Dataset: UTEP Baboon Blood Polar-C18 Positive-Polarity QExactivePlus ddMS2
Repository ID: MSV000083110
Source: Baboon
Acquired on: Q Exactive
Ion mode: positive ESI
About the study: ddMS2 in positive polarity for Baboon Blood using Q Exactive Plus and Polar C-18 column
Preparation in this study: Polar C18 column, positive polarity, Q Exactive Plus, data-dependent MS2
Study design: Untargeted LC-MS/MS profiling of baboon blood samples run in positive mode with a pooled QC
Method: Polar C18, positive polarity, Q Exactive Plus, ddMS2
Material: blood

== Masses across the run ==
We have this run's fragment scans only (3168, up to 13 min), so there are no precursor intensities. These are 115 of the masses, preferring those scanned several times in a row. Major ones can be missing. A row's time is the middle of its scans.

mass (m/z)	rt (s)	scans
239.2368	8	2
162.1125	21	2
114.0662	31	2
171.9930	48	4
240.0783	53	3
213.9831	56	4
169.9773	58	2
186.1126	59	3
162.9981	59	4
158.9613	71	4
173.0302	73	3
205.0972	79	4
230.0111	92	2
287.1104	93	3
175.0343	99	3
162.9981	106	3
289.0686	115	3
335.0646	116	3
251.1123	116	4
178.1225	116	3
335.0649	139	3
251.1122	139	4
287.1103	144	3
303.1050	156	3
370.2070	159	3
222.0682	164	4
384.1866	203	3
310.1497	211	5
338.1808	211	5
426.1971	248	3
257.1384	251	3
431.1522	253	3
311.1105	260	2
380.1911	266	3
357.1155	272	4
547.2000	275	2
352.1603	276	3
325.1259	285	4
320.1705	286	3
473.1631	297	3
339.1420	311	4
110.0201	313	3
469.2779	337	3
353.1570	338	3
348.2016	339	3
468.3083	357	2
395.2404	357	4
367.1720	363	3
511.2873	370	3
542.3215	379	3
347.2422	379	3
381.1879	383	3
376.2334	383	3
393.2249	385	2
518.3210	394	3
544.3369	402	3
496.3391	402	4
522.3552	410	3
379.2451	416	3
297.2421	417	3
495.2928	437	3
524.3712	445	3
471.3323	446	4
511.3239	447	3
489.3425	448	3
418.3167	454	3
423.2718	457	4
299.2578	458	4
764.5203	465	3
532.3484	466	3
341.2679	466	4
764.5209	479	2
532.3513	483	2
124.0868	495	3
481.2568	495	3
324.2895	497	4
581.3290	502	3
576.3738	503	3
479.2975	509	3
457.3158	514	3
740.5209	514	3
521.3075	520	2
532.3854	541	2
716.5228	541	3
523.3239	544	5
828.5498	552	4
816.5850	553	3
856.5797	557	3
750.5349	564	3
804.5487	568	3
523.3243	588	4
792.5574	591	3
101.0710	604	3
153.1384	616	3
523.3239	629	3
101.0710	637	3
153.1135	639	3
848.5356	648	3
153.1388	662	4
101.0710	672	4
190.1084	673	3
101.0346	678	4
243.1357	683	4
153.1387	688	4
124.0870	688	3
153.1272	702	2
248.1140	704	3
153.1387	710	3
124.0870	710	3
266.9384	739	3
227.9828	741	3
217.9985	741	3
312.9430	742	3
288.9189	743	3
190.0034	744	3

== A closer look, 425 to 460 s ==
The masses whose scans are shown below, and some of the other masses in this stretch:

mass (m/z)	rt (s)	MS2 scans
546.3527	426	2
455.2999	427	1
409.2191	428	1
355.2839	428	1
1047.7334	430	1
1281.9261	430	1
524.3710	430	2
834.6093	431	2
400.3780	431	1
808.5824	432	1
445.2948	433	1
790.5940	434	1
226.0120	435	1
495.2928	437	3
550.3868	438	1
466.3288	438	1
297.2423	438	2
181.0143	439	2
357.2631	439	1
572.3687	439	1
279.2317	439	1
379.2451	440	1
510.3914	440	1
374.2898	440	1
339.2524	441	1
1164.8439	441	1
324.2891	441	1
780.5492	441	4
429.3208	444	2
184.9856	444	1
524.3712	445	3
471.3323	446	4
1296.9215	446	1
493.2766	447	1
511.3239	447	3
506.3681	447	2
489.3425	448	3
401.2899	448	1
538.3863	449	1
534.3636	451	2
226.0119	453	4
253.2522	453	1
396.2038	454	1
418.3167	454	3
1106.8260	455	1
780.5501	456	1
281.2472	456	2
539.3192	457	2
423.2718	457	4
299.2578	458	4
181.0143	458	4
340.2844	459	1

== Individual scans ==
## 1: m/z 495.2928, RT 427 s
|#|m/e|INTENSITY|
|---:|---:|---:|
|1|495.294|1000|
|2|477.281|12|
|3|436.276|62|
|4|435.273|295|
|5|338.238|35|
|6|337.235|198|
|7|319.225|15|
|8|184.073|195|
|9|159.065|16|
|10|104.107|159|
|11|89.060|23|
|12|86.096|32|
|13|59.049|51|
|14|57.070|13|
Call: Losses from the precursor: C2H4O2 to 435.273. Low-mass fragments fit 159.065 C7H11O4+, 104.107 C5H14NO+, 89.060 C4H9O2+, 86.096 C5H12N+, 59.049 C3H7O+. Commonly read as 104.107 (choline), though other structures fit. Formula: undetermined. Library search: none.

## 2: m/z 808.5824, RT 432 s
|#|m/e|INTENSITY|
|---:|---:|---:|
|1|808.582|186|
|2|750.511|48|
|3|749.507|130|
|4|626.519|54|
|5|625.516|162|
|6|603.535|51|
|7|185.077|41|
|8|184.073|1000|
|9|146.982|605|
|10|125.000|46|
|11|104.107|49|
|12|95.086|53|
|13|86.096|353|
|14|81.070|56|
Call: Tentative composition C44H84NNaO8P+. Estimated probability 0.52.
Annotated peaks: 81.070 C6H9+; 86.096 C5H12N+; 95.086 C7H11+; 104.107 C5H14NO+; 146.982 C2H5NaO4P+; 749.507 C41H75NaO8P+ (C3H9N lost); 808.582 precursor

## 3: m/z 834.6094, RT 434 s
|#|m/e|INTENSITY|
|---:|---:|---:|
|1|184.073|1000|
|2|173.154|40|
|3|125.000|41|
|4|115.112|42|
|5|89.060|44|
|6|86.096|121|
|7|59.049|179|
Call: Low-mass fragments fit 86.096 C5H12N+, 59.049 C3H7O+. Formula: undetermined. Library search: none.

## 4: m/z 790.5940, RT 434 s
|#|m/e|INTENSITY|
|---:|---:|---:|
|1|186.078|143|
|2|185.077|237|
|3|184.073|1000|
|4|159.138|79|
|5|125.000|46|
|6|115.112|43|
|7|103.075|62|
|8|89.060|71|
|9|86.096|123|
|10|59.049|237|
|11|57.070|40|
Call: Low-mass fragments fit 159.138 C9H19O2+, 103.075 C5H11O2+, 89.060 C4H9O2+, 86.096 C5H12N+, 59.049 C3H7O+. Formula: undetermined. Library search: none.

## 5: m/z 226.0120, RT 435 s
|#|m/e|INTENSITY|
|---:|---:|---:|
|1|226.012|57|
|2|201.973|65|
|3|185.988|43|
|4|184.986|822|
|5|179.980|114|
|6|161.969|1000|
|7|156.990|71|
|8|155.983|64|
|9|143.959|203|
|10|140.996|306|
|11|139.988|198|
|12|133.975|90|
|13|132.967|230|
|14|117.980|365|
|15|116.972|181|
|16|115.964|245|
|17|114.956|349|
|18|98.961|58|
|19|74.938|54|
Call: Reads as inorganic or metal-containing ion. Estimated probability 0.80.

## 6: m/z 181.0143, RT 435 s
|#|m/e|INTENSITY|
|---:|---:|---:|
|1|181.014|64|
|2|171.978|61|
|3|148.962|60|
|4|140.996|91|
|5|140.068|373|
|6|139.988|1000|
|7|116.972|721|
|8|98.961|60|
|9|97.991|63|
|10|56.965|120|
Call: Reads as inorganic or metal-containing ion. Estimated probability 0.80.

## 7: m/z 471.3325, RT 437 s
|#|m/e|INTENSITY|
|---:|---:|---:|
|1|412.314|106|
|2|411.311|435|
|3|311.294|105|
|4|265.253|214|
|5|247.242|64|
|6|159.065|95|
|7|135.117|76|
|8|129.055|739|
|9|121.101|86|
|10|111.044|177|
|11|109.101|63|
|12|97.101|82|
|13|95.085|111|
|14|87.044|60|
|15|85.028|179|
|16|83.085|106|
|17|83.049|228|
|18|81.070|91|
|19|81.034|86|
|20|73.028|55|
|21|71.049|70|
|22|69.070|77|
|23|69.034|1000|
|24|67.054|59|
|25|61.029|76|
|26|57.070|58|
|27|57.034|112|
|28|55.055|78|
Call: Losses from the precursor: C2H4O2 to 411.311. Candidate ion formulas, none certain: C26H47O7+, score 0.54; C27H43N4O3+, score 0.12. The first would be C26H46O7 as [M+H]+. Assuming C26H47O7+: assigned product ions: 411.311 C24H43O5+, 311.294 C20H39O2+, 265.253 C18H33O+, 247.242 C18H31+, 159.065 C7H11O4+, 135.117 C10H15+, 129.055 C6H9O3+, 121.101 C9H13+, 111.044 C6H7O2+, 109.101 C8H13+, 97.101 C7H13+, 95.085 C7H11+, 87.044 C4H7O2+, 85.028 C4H5O2+, 83.085 C6H11+, 83.049 C5H7O+, 81.070 C6H9+, 81.034 C5H5O+, 73.028 C3H5O2+, 71.049 C4H7O+, 69.070 C5H9+, 69.034 C4H5O+, 67.054 C5H7+, 61.029 C2H5O2+, 57.070 C4H9+, 57.034 C3H5O+, 55.055 C4H7+. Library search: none.

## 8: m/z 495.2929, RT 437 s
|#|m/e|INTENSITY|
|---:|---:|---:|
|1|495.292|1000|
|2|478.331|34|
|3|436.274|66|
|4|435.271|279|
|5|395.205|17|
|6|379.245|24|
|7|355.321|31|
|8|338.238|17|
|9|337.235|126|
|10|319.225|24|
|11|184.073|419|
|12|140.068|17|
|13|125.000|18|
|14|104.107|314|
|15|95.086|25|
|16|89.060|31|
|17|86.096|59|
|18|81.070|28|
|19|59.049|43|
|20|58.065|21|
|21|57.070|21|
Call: Losses from the precursor: C2H4O2 to 435.271. Low-mass fragments fit 104.107 C5H14NO+, 95.086 C7H11+, 89.060 C4H9O2+, 86.096 C5H12N+, 81.070 C6H9+, 59.049 C3H7O+, 58.065 C3H8N+. Commonly read as 104.107 (choline), though other structures fit. Formula: undetermined. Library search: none.

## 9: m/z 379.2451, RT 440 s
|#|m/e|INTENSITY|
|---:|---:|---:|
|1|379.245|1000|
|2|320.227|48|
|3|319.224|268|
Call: C20H36NaO5+; most likely C20H36O5 as [M+Na]+. No structure assigned. Estimated probability 0.98.
Annotated peaks: 319.224 C18H32NaO3+ (C2H4O2 lost); 379.245 precursor
Possible structures for C20H36O5 [M+Na]+ (probability): 13-acetyloxy-12-hydroxyoctadec-9-enoic acid, CCCCCC(OC(C)=O)C(O)CC=CCCCCCCCC(=O)O 0.07; CCCCCCCCCCCCC(OC(C)=O)C1(O)C(O)C=CC1O 0.05; something else 0.88

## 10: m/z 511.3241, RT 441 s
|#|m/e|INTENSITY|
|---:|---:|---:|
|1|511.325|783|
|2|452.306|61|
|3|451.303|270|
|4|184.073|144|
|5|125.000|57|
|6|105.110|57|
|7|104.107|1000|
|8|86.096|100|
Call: The ion is C26H48NaO8+. This scan alone may not settle the call.

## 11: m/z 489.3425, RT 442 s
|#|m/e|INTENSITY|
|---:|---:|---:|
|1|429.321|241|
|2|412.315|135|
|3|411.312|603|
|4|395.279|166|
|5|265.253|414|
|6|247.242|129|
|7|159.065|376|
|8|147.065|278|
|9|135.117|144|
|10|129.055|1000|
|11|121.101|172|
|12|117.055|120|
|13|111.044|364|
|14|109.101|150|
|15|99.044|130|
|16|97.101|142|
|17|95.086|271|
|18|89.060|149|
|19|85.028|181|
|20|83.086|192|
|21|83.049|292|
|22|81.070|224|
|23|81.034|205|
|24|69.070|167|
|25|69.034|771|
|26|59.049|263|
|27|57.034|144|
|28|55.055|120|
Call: C26H49O8+; most likely C26H48O8 as [M+H]+. No structure assigned. Estimated probability 0.87. Class: Fatty Acyls.
Annotated peaks: 55.055 C4H7+; 57.034 C3H5O+; 59.049 C3H7O+; 69.034 C4H5O+; 69.070 C5H9+; 81.034 C5H5O+; 81.070 C6H9+; 83.049 C5H7O+; 83.086 C6H11+; 85.028 C4H5O2+; 89.060 C4H9O2+; 95.086 C7H11+; 97.101 C7H13+; 99.044 C5H7O2+; 109.101 C8H13+; 111.044 C6H7O2+; 117.055 C5H9O3+; 121.101 C9H13+; 129.055 C6H9O3+; 135.117 C10H15+; 147.065 C6H11O4+; 159.065 C7H11O4+; 247.242 C18H31+; 265.253 C18H33O+; 395.279 C23H39O5+; 411.312 C24H43O5+ (C2H6O3 lost); 429.321 C24H45O6+ (C2H4O2 lost)

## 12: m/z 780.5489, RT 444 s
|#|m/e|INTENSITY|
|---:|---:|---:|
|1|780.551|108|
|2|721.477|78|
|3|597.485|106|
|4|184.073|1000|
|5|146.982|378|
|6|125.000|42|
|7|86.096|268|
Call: A weak lead: PC 36:5, C44H78NO8P, [M+H]+. Estimated probability 0.67.
Annotated peaks: 86.096 C5H12N+; 125.000 C2H6O4P+; 184.073 C5H15NO4P+; 597.485 C32H70O7P+ (C12H9NO lost); 721.477 C41H70O8P+ (C3H9N lost); 780.551 precursor

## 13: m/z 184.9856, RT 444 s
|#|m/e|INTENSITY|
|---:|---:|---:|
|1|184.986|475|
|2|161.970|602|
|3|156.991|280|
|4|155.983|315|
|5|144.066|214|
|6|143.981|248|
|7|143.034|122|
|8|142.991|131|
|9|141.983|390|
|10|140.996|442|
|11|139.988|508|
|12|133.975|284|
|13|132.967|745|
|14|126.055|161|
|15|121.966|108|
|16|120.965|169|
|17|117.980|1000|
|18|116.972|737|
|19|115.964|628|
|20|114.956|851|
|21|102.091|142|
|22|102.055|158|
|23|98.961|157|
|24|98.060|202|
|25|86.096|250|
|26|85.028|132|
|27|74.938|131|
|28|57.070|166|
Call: Reads as inorganic or metal-containing ion. Estimated probability 0.80.

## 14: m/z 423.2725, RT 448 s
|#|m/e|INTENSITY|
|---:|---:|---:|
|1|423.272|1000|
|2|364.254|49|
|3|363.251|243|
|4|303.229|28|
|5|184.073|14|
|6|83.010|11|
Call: C22H40NaO6+; most likely C22H40O6 as [M+Na]+. No structure assigned. This scan alone may not settle the call. Estimated probability 0.88.
Annotated peaks: 83.010 C2H4NaO2+; 303.229 C18H32NaO2+ (C4H8O4 lost); 363.251 C20H36NaO4+ (C2H4O2 lost); 423.272 precursor

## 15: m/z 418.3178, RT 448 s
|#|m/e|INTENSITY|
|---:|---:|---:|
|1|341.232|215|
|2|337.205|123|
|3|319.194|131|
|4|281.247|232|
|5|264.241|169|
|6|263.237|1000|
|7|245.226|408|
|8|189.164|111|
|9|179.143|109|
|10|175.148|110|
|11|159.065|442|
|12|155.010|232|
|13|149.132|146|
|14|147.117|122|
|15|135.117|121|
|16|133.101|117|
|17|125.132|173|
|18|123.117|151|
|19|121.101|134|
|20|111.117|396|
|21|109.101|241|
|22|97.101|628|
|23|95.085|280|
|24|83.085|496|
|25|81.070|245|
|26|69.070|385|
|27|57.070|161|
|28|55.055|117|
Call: Appears at about the same time as scan 14, and the two masses fit one molecule, C22H40O6, as [M+Na]+ there and [M+NH4]+ here. That would make the ion C22H44NO6+.
Annotated peaks: 55.055 C4H7+; 57.070 C4H9+; 69.070 C5H9+; 81.070 C6H9+; 83.085 C6H11+; 95.085 C7H11+; 97.101 C7H13+; 109.101 C8H13+; 111.117 C8H15+; 121.101 C9H13+; 123.117 C9H15+; 125.132 C9H17+; 133.101 C10H13+; 135.117 C10H15+; 147.117 C11H15+; 149.132 C11H17+; 159.065 C7H11O4+; 175.148 C13H19+; 179.143 C12H19O+; 189.164 C14H21+; 281.247 C18H33O2+ (C4H11NO4 lost); 341.232 C19H33O5+

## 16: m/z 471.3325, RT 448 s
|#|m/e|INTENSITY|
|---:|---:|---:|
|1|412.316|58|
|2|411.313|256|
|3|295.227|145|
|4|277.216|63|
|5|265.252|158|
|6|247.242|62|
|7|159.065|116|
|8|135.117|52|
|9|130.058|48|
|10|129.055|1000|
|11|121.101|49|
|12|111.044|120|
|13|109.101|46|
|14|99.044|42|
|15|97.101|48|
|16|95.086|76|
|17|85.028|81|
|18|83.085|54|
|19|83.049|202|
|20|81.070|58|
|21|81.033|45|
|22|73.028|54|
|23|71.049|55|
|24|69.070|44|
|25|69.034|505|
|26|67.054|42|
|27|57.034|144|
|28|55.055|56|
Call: Elutes with scan 11, and the two masses fit one molecule, C26H48O8, as [M+H]+ there and [M+H-H2O]+ here. So this ion is probably C26H47O7+.
Annotated peaks: 55.055 C4H7+; 57.034 C3H5O+; 67.054 C5H7+; 69.034 C4H5O+; 69.070 C5H9+; 71.049 C4H7O+; 73.028 C3H5O2+; 81.033 C5H5O+; 81.070 C6H9+; 83.049 C5H7O+; 83.085 C6H11+; 85.028 C4H5O2+; 95.086 C7H11+; 97.101 C7H13+; 99.044 C5H7O2+; 109.101 C8H13+; 111.044 C6H7O2+; 121.101 C9H13+; 129.055 C6H9O3+; 135.117 C10H15+; 159.065 C7H11O4+; 247.242 C18H31+; 265.252 C18H33O+; 277.216 C18H29O2+ (C8H18O5 lost); 295.227 C18H31O3+ (C8H16O4 lost)

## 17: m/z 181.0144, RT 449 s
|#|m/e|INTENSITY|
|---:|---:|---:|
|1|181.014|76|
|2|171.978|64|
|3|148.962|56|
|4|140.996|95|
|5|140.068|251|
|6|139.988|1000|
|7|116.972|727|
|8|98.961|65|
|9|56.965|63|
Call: Reads as inorganic or metal-containing ion. Estimated probability 0.80.

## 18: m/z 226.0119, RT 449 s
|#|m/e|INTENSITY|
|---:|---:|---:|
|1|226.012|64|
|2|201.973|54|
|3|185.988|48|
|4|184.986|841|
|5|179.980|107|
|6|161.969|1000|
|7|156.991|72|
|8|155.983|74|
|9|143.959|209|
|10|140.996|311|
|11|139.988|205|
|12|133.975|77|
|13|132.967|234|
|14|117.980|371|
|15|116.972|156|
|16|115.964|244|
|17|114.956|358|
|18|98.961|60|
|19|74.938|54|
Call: Reads as inorganic or metal-containing ion. Estimated probability 0.80.

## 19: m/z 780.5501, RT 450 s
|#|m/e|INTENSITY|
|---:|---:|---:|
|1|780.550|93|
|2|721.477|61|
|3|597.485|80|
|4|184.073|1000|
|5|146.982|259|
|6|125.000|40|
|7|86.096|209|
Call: Tentative composition C42H80NNaO8P+. Estimated probability 0.62. Class: Glycerophospholipids.
Annotated peaks: 86.096 C5H12N+; 146.982 C2H5NaO4P+; 721.477 C39H71NaO8P+ (C3H9N lost); 780.550 precursor

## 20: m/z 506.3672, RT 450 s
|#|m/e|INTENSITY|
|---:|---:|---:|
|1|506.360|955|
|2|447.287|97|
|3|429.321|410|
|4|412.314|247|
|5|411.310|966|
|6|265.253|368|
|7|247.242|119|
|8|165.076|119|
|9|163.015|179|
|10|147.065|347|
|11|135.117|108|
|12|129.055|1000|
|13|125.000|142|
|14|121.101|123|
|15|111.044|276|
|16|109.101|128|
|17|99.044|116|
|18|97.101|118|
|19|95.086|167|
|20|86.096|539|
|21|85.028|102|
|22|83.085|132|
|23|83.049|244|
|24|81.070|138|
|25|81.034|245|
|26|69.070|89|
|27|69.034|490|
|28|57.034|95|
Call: Appears at about the same time as scan 11, and together they fit one molecule, C26H48O8, as [M+H]+ there and [M+NH4]+ here. Without that clue: Low-mass fragments fit 165.076 C6H13O5+, 147.065 C6H11O4+, 135.117 C10H15+, 129.055 C6H9O3+, 121.101 C9H13+, 111.044 C6H7O2+, 109.101 C8H13+, 99.044 C5H7O2+, 97.101 C7H13+, 95.086 C7H11+, 86.096 C5H12N+, 85.028 C4H5O2+, 83.085 C6H11+, 83.049 C5H7O+, 81.070 C6H9+, 81.034 C5H5O+, 69.070 C5H9+, 69.034 C4H5O+, 57.034 C3H5O+. Candidate ion formulas, none certain: C26H52NO8+, score 0.17. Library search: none.

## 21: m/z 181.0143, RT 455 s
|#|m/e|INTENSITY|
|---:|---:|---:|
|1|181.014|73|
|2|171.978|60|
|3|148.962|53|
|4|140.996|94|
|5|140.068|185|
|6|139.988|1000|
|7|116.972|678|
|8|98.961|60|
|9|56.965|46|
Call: Reads as inorganic or metal-containing ion. Estimated probability 0.80.

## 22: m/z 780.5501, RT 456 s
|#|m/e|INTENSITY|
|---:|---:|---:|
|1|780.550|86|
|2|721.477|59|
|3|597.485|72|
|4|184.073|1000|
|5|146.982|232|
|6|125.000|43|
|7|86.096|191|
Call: Likely the lipid PC 36:5 (C44H78NO8P, [M+H]+). Estimated probability 0.82.
Annotated peaks: 86.096 C5H12N+; 125.000 C2H6O4P+; 184.073 C5H15NO4P+; 597.485 C32H70O7P+ (C12H9NO lost); 780.550 precursor

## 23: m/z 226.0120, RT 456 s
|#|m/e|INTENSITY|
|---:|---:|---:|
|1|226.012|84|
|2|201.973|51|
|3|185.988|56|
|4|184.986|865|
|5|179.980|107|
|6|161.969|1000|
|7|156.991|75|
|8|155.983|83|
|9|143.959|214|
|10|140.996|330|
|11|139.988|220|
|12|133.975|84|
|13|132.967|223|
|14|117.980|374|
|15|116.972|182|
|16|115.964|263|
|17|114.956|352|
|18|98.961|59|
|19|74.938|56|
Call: Reads as inorganic or metal-containing ion. Estimated probability 0.80.

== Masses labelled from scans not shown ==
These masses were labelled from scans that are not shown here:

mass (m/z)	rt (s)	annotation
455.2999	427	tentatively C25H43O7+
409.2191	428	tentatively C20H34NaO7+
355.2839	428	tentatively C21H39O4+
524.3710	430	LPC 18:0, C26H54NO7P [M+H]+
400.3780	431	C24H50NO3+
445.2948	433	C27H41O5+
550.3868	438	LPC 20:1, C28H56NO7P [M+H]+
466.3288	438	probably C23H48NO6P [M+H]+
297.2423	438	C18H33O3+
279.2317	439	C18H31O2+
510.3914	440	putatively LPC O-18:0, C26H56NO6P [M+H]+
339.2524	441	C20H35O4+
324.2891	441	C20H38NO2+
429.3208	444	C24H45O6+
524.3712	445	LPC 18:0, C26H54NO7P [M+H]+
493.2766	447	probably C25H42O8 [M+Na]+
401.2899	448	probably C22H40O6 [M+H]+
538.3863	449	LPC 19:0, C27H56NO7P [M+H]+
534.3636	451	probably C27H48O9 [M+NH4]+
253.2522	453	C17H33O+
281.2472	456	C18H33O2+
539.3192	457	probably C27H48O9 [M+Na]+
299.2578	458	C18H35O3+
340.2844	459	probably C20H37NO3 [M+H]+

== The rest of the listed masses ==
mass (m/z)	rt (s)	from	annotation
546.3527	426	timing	probably [M+Na]+ of the molecule that gives 524.3710 (LPC 18:0)
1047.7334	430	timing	probably [2M+H]+ of the molecule that gives 524.3710 (LPC 18:0)
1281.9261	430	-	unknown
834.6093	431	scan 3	unknown
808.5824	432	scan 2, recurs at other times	tentatively C44H84NNaO8P+ (perhaps background, or a peak's tail)
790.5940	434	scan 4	unknown
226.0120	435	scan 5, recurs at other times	probably an inorganic or metal-containing ion (perhaps background, or a peak's tail)
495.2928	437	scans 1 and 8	unknown
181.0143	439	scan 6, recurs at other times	probably an inorganic or metal-containing ion (perhaps background, or a peak's tail)
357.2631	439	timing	probably [M+H]+ of the molecule that gives 379.2451 (C20H36O5)
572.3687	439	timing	probably [M+Na]+ of the molecule that gives 550.3868 (LPC 20:1)
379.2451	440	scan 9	probably C20H36O5 [M+Na]+
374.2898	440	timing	probably [M+NH4]+ of the molecule that gives 379.2451 (C20H36O5)
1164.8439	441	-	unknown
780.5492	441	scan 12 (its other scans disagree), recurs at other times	tentatively PC 36:5, C44H78NO8P [M+H]+ (perhaps background, or a peak's tail)
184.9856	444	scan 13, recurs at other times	probably an inorganic or metal-containing ion (perhaps background, or a peak's tail)
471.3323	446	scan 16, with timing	probably [M+H-H2O]+ of the molecule that gives 489.3425 (C26H48O8)
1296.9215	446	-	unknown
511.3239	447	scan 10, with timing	probably [M+Na]+ of the molecule that gives 489.3425 (C26H48O8)
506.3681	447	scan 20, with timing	probably [M+NH4]+ of the molecule that gives 489.3425 (C26H48O8)
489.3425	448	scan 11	probably C26H48O8 [M+H]+
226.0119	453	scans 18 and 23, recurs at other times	probably an inorganic or metal-containing ion (perhaps background, or a peak's tail)
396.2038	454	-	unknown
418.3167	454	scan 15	probably C22H40O6 [M+NH4]+
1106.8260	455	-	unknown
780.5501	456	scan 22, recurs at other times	likely PC 36:5, C44H78NO8P [M+H]+ (perhaps background, or a peak's tail)
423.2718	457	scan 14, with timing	probably [M+Na]+ of the molecule that gives 418.3167 (C22H40O6)
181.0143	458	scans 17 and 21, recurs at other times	probably an inorganic or metal-containing ion (perhaps background, or a peak's tail)

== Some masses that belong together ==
- At 430 s, 3 masses probably come from one molecule, LPC 18:0 (C26H54NO7P): 524.3710 [M+H]+, 546.3527 [M+Na]+ and 1047.7334 [2M+H]+.
- At 438 s, 2 masses probably come from one molecule, LPC 20:1 (C28H56NO7P): 550.3868 [M+H]+ and 572.3687 [M+Na]+.
- At 440 s, 3 masses probably come from one molecule, C20H36O5: 379.2451 [M+Na]+, 357.2631 [M+H]+ and 374.2898 [M+NH4]+.
- At 448 s, 4 masses probably come from one molecule, C26H48O8: 489.3425 [M+H]+, 511.3239 [M+Na]+, 506.3681 [M+NH4]+ and 471.3323 [M+H-H2O]+.
- At 454 s, 2 masses probably come from one molecule, C22H40O6: 418.3167 [M+NH4]+ and 423.2718 [M+Na]+.